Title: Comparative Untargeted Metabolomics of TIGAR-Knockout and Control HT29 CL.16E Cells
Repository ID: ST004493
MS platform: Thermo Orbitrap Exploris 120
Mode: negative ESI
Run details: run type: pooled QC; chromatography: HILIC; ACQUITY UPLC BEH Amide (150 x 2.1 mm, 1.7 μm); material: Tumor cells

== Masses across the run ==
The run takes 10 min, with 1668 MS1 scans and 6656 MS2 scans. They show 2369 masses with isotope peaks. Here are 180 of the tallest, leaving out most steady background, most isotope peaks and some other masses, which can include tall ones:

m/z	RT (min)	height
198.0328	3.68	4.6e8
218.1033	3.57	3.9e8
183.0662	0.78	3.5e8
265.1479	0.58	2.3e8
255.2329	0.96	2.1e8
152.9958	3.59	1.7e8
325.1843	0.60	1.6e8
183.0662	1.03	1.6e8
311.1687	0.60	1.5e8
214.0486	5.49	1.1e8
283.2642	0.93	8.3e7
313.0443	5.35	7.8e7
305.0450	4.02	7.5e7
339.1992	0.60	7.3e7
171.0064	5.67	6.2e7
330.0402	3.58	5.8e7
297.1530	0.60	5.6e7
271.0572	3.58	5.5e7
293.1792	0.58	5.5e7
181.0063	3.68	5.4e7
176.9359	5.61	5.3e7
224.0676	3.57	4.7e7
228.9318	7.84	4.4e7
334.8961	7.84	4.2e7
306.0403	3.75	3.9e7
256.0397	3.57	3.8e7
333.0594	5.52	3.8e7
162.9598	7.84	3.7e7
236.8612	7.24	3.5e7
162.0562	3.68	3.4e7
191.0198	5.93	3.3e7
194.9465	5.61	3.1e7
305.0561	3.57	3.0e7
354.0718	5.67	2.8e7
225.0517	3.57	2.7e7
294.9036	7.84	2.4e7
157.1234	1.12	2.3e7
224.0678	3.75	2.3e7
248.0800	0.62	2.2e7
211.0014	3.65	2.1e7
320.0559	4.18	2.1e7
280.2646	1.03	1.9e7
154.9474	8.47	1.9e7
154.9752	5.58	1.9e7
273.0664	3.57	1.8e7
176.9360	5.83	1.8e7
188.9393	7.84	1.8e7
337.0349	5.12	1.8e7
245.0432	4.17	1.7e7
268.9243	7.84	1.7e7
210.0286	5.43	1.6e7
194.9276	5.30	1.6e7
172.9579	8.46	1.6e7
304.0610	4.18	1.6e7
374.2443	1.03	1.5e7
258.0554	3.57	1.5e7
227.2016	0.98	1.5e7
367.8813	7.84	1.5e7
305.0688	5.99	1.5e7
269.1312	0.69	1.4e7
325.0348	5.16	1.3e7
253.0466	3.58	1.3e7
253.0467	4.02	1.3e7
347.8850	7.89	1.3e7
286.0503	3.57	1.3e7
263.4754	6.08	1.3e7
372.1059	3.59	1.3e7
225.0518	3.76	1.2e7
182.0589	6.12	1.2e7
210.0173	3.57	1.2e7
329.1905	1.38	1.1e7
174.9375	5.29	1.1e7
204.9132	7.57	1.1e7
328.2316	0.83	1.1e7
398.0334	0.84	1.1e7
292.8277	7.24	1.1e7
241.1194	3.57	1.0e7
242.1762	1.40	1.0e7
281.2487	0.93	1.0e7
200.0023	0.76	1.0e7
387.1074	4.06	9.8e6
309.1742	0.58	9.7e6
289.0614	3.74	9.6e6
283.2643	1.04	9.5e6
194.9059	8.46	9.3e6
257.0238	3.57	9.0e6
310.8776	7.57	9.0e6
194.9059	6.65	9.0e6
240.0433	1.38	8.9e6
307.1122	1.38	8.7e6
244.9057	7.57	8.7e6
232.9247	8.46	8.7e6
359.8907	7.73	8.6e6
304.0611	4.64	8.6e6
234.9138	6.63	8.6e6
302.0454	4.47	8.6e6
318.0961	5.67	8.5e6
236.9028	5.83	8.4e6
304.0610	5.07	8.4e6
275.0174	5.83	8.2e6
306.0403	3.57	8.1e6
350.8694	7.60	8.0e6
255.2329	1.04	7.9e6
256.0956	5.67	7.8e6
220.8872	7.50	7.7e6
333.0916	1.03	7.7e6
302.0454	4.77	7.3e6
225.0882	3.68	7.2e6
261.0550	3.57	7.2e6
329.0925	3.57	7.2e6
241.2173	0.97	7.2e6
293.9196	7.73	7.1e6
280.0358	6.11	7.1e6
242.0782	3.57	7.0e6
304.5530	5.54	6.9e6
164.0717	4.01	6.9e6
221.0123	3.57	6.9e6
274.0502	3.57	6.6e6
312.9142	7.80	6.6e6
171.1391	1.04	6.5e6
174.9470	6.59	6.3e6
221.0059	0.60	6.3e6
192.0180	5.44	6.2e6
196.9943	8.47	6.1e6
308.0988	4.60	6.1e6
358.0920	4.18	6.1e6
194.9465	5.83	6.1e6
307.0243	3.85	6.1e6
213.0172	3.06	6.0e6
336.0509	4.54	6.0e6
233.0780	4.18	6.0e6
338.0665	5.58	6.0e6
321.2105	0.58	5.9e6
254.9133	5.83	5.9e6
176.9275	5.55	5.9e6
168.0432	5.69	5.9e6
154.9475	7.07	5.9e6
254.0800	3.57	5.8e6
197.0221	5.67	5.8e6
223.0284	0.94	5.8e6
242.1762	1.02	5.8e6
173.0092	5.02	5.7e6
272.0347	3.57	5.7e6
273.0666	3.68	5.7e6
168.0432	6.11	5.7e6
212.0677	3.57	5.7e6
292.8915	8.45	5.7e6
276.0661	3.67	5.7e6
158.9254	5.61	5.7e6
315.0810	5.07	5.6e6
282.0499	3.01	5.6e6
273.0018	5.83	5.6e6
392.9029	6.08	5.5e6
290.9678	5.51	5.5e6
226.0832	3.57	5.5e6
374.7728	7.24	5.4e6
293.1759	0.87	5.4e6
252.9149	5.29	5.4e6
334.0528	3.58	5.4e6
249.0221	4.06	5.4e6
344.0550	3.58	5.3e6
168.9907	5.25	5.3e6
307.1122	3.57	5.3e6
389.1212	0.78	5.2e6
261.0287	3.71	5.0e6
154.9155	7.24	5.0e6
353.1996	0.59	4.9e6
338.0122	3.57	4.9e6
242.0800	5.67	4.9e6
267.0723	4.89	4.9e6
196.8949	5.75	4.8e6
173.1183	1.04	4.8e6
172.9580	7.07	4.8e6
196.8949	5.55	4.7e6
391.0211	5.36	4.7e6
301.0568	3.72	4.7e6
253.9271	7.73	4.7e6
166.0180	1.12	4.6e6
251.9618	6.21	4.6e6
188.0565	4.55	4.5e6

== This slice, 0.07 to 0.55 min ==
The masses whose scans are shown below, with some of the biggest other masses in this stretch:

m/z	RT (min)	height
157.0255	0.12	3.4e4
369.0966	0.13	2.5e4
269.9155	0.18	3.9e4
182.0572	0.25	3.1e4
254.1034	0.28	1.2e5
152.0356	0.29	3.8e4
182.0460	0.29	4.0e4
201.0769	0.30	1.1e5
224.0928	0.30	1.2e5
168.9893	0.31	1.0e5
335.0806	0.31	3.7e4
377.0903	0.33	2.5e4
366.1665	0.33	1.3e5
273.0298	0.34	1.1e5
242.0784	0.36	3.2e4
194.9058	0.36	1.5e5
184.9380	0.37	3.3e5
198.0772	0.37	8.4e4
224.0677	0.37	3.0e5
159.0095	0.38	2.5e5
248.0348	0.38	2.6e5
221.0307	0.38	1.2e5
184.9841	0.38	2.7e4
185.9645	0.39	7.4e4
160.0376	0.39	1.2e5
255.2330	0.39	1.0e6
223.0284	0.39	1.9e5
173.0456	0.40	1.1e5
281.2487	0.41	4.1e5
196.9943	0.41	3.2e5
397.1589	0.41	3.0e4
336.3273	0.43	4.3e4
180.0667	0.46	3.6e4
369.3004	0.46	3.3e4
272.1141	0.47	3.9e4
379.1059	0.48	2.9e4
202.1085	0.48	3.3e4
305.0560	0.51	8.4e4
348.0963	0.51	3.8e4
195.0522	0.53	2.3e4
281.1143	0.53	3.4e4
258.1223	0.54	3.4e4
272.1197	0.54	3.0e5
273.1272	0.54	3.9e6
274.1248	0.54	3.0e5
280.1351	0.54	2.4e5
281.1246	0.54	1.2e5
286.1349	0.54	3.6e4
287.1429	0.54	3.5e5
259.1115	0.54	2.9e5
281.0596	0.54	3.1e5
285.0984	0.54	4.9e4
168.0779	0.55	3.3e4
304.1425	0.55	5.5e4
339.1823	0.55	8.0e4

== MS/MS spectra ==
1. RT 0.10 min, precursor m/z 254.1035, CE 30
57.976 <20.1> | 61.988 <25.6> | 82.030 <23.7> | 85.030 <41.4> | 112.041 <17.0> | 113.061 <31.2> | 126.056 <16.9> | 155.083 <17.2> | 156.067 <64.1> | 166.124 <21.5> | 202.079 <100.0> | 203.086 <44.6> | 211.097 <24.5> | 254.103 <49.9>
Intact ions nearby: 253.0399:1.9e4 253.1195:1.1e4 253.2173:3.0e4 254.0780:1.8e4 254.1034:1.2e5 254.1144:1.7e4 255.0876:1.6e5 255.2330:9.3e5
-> Mass differences fit HNCO to 211.097. Small ions: 166.124 C10H16NO-, 156.067 C7H10NO3-, 126.056 C6H8NO2-, 113.061 C6H9O2-, 112.041 C5H6NO2-, 85.030 C4H5O2-, 82.030 C4H4NO-. Formula: undetermined. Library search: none.

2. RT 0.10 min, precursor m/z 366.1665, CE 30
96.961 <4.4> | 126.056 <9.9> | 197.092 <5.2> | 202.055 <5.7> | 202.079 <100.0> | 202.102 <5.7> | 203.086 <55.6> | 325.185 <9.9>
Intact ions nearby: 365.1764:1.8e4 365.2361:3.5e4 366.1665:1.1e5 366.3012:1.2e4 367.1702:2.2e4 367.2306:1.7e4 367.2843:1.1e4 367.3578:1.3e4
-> Small ions: 126.056 C6H8NO2-. Tentative formulas, best first: C17H24N3O6-, score 0.15. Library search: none.

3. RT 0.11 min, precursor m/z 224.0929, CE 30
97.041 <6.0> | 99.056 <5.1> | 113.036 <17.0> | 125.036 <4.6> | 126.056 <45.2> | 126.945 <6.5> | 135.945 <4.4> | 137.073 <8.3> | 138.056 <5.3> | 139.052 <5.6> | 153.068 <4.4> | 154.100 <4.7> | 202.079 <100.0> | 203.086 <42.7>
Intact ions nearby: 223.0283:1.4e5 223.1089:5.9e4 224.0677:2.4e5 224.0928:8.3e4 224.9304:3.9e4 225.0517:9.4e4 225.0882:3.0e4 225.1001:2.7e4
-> Ion formula probably C11H14NO4-. Another ion of the same compound would help confirm this. Much of the strong signal is not assigned to this ion. The spectrum may be mixed.

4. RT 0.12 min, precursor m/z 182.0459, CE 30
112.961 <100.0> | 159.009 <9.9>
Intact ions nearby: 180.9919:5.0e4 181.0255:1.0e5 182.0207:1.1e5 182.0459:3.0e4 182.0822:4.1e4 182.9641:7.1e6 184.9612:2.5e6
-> Ion formula probably C8H8NO4-. Another ion of the same compound would help confirm this. Much of the strong signal is not assigned to this ion. The spectrum may be mixed.

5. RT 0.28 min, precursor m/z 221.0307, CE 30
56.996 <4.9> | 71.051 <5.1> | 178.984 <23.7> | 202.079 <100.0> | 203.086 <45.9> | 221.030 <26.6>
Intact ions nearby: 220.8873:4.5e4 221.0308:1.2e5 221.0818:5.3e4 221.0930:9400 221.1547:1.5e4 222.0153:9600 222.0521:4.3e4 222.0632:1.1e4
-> Formula: undetermined. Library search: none. The spectrum may be mixed.

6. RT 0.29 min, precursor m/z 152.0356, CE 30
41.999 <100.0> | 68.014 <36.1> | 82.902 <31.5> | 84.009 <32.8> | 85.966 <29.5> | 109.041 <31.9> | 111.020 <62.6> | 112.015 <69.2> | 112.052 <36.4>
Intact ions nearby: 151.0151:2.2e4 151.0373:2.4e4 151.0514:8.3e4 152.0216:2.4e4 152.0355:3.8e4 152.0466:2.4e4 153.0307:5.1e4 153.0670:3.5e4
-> Likely formula C7H7NO3 ([M-H]-, ion C7H6NO3-). The spectrum may be mixed.

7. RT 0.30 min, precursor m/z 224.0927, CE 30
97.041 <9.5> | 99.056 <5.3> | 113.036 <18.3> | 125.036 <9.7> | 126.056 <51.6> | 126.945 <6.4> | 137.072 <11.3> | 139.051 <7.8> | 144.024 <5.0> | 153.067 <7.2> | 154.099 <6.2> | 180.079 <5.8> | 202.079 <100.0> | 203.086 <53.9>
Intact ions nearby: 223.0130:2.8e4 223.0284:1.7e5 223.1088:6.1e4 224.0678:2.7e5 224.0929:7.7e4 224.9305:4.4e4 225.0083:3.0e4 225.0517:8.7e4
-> Small ions: 154.099 C7H12N3O-, 153.067 C7H9N2O2-, 126.056 C6H8NO2-, 99.056 C4H7N2O-. Formula: undetermined. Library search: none. The spectrum may be mixed.

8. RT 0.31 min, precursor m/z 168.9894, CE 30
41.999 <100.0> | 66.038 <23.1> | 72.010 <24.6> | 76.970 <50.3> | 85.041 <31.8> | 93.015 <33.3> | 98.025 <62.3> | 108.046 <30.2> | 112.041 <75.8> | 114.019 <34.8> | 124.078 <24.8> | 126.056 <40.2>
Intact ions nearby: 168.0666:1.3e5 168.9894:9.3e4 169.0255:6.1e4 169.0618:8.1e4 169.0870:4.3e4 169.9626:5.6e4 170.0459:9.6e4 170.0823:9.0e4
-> Formula: undetermined. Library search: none. The spectrum may be mixed.

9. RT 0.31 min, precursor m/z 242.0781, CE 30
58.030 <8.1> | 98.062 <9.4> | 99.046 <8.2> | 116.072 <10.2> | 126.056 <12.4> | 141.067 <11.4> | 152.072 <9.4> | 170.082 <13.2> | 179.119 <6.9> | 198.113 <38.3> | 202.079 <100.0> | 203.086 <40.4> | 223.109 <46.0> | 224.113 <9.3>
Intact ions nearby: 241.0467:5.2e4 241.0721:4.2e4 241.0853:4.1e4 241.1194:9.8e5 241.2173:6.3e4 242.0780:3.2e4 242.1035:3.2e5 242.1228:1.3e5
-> Small ions: 170.082 C8H12NO3-, 141.067 C6H9N2O2-, 126.056 C6H8NO2-, 116.072 C5H10NO2-, 99.046 C5H7O2-, 98.062 C5H8NO-, 58.030 C2H4NO-. Formula: undetermined. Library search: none. The spectrum may be mixed.

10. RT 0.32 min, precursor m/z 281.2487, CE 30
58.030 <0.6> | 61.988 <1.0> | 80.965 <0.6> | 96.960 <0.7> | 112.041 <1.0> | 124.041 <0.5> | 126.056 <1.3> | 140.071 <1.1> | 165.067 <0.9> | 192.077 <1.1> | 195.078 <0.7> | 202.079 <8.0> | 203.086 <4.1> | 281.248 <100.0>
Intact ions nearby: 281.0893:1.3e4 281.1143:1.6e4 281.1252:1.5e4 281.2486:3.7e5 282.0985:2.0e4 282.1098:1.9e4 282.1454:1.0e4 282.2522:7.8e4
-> Ion formula C18H33O2-; adduct and structure open.

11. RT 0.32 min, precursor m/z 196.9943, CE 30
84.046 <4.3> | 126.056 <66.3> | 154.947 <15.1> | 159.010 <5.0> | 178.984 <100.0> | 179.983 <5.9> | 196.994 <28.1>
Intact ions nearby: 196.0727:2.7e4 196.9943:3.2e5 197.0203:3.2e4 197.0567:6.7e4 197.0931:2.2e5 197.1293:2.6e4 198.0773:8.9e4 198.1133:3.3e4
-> Mass differences fit H2O to 178.984. Formula: undetermined. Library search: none. The spectrum may be mixed.

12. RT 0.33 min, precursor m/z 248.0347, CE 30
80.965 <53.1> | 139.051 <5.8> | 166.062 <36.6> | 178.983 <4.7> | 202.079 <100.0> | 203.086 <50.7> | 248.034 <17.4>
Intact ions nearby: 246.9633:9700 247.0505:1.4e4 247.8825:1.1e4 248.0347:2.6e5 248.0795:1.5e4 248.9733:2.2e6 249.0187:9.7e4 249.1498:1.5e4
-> Ion formula probably C7H10N3O5S-. Much of the strong signal is not assigned to this ion.

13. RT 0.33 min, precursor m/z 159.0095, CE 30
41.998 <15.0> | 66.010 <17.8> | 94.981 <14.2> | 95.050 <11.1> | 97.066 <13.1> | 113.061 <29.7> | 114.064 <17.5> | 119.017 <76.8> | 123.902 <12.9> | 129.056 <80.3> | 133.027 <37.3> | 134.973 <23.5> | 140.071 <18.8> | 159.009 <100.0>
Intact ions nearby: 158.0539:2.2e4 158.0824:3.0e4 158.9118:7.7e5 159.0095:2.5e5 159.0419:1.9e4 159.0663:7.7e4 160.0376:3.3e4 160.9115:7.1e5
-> Formula: undetermined. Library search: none. The spectrum may be mixed.

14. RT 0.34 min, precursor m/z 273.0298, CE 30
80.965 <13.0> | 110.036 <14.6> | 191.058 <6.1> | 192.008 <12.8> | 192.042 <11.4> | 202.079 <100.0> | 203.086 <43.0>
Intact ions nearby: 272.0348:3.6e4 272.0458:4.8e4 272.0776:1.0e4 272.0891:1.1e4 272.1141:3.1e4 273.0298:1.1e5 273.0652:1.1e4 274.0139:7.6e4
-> Ion formula probably C8H9N4O5S-. Much of the strong signal is not assigned to this ion.

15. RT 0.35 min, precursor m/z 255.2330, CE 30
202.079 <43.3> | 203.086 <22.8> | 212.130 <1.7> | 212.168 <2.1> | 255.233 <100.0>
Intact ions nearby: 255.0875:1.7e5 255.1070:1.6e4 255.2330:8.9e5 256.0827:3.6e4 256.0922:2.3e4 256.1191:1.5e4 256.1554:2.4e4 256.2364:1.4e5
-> Likely formula C16H32O2 ([M-H]-, ion C16H31O2-).

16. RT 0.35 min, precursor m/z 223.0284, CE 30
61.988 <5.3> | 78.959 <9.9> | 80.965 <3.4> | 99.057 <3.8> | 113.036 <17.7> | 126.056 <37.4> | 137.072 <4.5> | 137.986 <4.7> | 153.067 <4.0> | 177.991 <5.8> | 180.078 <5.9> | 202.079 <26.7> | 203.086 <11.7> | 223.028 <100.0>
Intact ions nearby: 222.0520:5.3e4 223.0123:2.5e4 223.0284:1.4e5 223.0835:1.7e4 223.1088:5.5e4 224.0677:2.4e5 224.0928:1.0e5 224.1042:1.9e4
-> Formula: undetermined. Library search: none. The spectrum may be mixed.

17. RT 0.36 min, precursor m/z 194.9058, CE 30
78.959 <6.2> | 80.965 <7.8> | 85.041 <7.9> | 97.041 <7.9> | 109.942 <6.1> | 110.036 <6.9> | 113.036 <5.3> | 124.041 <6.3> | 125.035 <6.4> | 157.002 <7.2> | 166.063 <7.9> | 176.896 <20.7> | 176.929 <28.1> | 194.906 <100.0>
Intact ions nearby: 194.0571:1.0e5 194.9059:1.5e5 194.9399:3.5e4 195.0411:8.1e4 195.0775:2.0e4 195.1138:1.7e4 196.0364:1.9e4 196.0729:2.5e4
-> Reads as inorganic or metal-containing ion. (p = 0.80) The spectrum may be mixed.

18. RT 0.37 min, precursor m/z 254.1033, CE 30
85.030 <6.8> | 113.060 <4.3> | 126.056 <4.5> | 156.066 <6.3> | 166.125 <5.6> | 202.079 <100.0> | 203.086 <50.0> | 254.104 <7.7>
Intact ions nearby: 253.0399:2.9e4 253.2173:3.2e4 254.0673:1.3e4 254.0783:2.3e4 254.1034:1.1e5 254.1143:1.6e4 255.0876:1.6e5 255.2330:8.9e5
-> Small ions: 156.066 C7H10NO3-, 85.030 C4H5O2-. Formula: undetermined. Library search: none.

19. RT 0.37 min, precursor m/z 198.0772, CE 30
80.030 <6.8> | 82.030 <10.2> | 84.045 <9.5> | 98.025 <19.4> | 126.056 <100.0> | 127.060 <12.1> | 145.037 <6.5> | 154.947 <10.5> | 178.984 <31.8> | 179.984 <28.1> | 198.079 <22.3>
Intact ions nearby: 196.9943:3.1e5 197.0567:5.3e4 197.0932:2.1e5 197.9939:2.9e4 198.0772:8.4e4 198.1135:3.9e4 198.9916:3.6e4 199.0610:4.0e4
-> Ion formula probably C9H12NO4-. (p = 0.75) The spectrum may be mixed.
Assigned peaks:
  m/z 198.079 C9H12NO4- precursor
  m/z 126.056 C6H8NO2- (loss of C3H4O2)
  m/z 98.025 C4H4NO2-
  m/z 84.045 C4H6NO-
  m/z 82.030 C4H4NO-

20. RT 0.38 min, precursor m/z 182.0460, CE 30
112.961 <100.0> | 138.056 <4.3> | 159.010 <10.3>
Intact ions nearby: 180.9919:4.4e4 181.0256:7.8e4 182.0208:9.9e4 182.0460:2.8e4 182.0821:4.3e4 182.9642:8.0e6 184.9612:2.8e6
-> Ion formula probably C8H8NO4-. Another ion of the same compound would help confirm this. Much of the strong signal is not assigned to this ion. The spectrum may be mixed.

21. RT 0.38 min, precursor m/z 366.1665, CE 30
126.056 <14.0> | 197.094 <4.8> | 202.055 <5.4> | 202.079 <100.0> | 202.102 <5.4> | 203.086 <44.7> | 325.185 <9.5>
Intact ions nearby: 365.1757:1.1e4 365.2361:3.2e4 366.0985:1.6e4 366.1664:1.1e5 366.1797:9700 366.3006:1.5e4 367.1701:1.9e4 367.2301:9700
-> Small ions: 126.056 C6H8NO2-. Tentative formulas, best first: C17H24N3O6-, score 0.19. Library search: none.

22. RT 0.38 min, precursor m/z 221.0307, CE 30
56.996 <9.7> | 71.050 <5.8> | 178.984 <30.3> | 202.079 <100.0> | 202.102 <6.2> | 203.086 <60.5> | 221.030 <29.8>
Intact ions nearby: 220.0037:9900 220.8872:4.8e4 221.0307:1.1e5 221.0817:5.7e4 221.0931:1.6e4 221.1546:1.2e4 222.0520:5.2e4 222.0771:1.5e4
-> Mass differences fit C3H6 to 178.984. Formula: undetermined. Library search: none. The spectrum may be mixed.

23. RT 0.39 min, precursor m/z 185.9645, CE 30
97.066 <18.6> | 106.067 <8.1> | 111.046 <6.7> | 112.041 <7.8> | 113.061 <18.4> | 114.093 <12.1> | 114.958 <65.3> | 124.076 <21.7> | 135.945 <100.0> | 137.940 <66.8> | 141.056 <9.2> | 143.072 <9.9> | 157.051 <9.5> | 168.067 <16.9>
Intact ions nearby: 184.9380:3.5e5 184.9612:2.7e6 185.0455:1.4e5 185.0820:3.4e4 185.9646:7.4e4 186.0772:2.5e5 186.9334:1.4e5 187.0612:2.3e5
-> Formula: undetermined. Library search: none. The spectrum may be mixed.

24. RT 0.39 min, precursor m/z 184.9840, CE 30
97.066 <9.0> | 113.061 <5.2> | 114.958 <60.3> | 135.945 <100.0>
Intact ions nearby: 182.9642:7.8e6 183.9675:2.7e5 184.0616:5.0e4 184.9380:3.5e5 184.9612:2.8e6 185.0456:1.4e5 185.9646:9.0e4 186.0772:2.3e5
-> Formula: undetermined. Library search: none. The spectrum may be mixed.

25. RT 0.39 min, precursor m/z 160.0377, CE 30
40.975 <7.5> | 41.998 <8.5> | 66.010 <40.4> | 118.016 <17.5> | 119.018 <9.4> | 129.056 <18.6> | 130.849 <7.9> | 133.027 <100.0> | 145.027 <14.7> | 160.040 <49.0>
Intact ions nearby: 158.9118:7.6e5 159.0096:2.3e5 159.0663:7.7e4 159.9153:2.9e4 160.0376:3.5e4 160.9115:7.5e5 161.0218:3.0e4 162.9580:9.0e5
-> Likely formula C5H3N7 ([M-H]-, ion C5H2N7-). (p = 0.91).
Structure candidates for C5H3N7 [M-H]-, most likely first:
  N#CNc1nc(N)nc(C#N)n1 (in silico) 6%
  [4-(cyanoamino)-1,3,5-triazin-2-yl]cyanamide, N#CNc1ncnc(NC#N)n1 6%
  other 88%

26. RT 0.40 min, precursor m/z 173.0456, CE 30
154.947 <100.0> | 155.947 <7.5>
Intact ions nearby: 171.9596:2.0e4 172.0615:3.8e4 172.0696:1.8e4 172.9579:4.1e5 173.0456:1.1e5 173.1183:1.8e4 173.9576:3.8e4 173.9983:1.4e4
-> Ion formula probably C7H9O5-. Much of the strong signal is not assigned to this ion. The spectrum may be mixed.

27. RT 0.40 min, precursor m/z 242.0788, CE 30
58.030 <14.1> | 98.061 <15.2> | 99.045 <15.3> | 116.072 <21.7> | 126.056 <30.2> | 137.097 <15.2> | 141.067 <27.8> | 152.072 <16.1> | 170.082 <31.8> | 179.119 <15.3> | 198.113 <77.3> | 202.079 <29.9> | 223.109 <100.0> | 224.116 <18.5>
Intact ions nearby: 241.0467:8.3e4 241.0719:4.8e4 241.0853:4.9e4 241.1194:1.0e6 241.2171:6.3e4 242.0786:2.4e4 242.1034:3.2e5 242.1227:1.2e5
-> Small ions: 170.082 C8H12NO3-, 152.072 C8H10NO2-, 141.067 C6H9N2O2-, 126.056 C6H8NO2-, 116.072 C5H10NO2-, 99.045 C5H7O2-, 98.061 C5H8NO-, 58.030 C2H4NO-. Formula: undetermined. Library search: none. The spectrum may be mixed.

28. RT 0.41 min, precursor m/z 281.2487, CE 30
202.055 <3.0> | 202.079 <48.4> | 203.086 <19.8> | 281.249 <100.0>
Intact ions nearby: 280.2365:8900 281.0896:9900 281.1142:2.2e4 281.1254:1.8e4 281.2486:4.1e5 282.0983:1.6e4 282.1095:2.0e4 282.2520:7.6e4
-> Ion formula probably C18H33O2-.

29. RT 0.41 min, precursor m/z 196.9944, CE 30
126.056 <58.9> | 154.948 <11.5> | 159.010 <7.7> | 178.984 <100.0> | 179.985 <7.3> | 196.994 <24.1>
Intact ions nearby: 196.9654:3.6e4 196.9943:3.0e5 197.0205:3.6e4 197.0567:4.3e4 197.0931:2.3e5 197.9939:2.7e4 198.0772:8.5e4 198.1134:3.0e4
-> Mass differences fit H2O to 178.984. Formula: undetermined. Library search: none. The spectrum may be mixed.

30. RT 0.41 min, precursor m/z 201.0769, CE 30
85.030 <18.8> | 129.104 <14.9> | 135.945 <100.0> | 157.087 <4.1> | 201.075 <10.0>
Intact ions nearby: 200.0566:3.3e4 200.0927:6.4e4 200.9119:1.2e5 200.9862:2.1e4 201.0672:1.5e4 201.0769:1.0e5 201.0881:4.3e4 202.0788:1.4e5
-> Small ions: 85.030 C4H5O2-. Formula: undetermined. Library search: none. The spectrum may be mixed.

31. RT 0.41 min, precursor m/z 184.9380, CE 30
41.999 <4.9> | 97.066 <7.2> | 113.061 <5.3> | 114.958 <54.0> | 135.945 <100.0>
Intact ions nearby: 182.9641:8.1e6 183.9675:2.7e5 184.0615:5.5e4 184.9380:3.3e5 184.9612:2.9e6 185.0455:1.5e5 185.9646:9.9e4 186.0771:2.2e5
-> Formula: undetermined. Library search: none. The spectrum may be mixed.

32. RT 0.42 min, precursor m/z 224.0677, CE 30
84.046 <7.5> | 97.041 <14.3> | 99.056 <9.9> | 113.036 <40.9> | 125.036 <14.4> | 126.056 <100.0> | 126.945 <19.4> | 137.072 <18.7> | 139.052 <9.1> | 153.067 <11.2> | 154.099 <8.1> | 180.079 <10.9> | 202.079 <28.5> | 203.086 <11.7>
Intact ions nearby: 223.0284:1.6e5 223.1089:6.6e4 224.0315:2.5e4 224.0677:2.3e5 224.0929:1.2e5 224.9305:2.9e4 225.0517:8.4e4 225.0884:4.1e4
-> Ion formula probably C9H10N3O4-. (p = 0.53).
Assigned peaks:
  m/z 153.067 C7H9N2O2- (loss of C2HNO2)
  m/z 139.052 C6H7N2O2- (loss of C3H3NO2)
  m/z 137.072 C7H9N2O- (loss of C2HNO3)
  m/z 126.056 C6H8NO2- (loss of C3H2N2O2)
  m/z 125.036 C5H5N2O2- (loss of C4H5NO2)
  m/z 113.036 C4H5N2O2-
  m/z 99.056 C4H7N2O-
  m/z 97.041 C4H5N2O-
  m/z 84.046 C4H6NO-

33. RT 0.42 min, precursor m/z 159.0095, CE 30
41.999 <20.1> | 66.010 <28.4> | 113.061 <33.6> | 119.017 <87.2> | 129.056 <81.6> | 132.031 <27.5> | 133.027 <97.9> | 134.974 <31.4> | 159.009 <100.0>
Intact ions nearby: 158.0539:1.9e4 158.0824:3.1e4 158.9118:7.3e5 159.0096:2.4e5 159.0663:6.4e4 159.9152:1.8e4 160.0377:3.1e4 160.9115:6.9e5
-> Formula: undetermined. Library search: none. The spectrum may be mixed.

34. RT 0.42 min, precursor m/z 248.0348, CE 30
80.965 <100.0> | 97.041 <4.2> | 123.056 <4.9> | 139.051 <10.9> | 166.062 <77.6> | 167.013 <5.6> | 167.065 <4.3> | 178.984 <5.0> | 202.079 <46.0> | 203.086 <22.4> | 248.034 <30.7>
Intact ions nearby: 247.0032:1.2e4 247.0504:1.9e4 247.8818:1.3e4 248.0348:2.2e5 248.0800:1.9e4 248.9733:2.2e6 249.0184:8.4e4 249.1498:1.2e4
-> Ion formula probably C7H10N3O5S-. (p = 0.86).
Assigned peaks:
  m/z 248.034 C7H10N3O5S- precursor
  m/z 167.013 C3H7N2O4S- (loss of C4H3NO)
  m/z 166.062 C7H8N3O2- (loss of H2O3S)
  m/z 139.051 C6H7N2O2-
  m/z 123.056 C6H7N2O-
  m/z 97.041 C4H5N2O-
  m/z 80.965 HO3S-

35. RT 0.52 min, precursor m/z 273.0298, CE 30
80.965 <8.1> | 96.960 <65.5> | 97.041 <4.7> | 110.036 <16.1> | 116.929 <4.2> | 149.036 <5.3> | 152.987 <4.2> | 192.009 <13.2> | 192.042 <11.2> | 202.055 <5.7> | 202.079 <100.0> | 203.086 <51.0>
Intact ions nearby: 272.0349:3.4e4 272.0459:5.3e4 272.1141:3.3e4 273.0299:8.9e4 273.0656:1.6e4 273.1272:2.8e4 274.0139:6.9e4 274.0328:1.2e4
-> Ion formula probably C8H9N4O5S-.

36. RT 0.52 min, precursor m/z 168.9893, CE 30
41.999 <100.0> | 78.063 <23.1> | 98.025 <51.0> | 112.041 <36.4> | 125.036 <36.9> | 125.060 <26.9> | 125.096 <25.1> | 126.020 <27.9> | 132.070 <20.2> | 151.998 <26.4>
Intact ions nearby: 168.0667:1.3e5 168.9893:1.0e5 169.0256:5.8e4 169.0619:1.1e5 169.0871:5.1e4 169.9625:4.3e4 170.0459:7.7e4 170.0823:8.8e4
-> Formula: undetermined. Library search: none. The spectrum may be mixed.

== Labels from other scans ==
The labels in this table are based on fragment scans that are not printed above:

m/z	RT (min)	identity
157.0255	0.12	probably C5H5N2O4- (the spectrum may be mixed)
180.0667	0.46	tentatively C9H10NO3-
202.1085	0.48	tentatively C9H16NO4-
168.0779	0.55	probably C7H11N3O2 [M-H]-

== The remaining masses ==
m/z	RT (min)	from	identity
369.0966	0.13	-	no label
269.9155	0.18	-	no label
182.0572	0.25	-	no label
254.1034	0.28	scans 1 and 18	no label
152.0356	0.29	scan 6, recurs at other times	probably C7H7NO3 [M-H]- (the spectrum may be mixed) (perhaps background, or a peak's tail)
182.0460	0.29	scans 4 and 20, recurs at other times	tentatively C8H8NO4- (the spectrum may be mixed) (perhaps background, or a peak's tail)
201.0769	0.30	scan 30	no label
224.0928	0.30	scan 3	tentatively C11H14NO4- (the spectrum may be mixed)
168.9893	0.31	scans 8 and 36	no label
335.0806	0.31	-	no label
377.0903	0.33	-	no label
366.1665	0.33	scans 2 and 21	no label
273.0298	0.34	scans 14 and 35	tentatively C8H9N4O5S- (the spectrum may be mixed)
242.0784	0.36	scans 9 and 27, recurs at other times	no label (perhaps background, or a peak's tail)
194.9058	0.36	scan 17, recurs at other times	probably an inorganic or metal-containing ion (perhaps background, or a peak's tail)
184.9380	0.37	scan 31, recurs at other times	no label (perhaps background, or a peak's tail)
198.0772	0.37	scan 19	tentatively C9H12NO4- (the spectrum may be mixed)
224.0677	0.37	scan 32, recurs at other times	tentatively C9H10N3O4- (perhaps background, or a peak's tail)
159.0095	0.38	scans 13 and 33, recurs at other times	no label (perhaps background, or a peak's tail)
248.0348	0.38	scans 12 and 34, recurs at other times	tentatively C7H10N3O5S- (the spectrum may be mixed) (perhaps background, or a peak's tail)
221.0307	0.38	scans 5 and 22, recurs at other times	no label (perhaps background, or a peak's tail)
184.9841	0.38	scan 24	no label
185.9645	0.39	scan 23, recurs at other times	no label (perhaps background, or a peak's tail)
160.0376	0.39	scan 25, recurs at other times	probably C5H3N7 [M-H]- (perhaps background, or a peak's tail)
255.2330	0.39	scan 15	probably C16H32O2 [M-H]-
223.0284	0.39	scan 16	no label
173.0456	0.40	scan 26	tentatively C7H9O5- (the spectrum may be mixed)
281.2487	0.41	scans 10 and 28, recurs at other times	probably C18H33O2- (perhaps background, or a peak's tail)
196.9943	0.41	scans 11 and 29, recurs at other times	no label (perhaps background, or a peak's tail)
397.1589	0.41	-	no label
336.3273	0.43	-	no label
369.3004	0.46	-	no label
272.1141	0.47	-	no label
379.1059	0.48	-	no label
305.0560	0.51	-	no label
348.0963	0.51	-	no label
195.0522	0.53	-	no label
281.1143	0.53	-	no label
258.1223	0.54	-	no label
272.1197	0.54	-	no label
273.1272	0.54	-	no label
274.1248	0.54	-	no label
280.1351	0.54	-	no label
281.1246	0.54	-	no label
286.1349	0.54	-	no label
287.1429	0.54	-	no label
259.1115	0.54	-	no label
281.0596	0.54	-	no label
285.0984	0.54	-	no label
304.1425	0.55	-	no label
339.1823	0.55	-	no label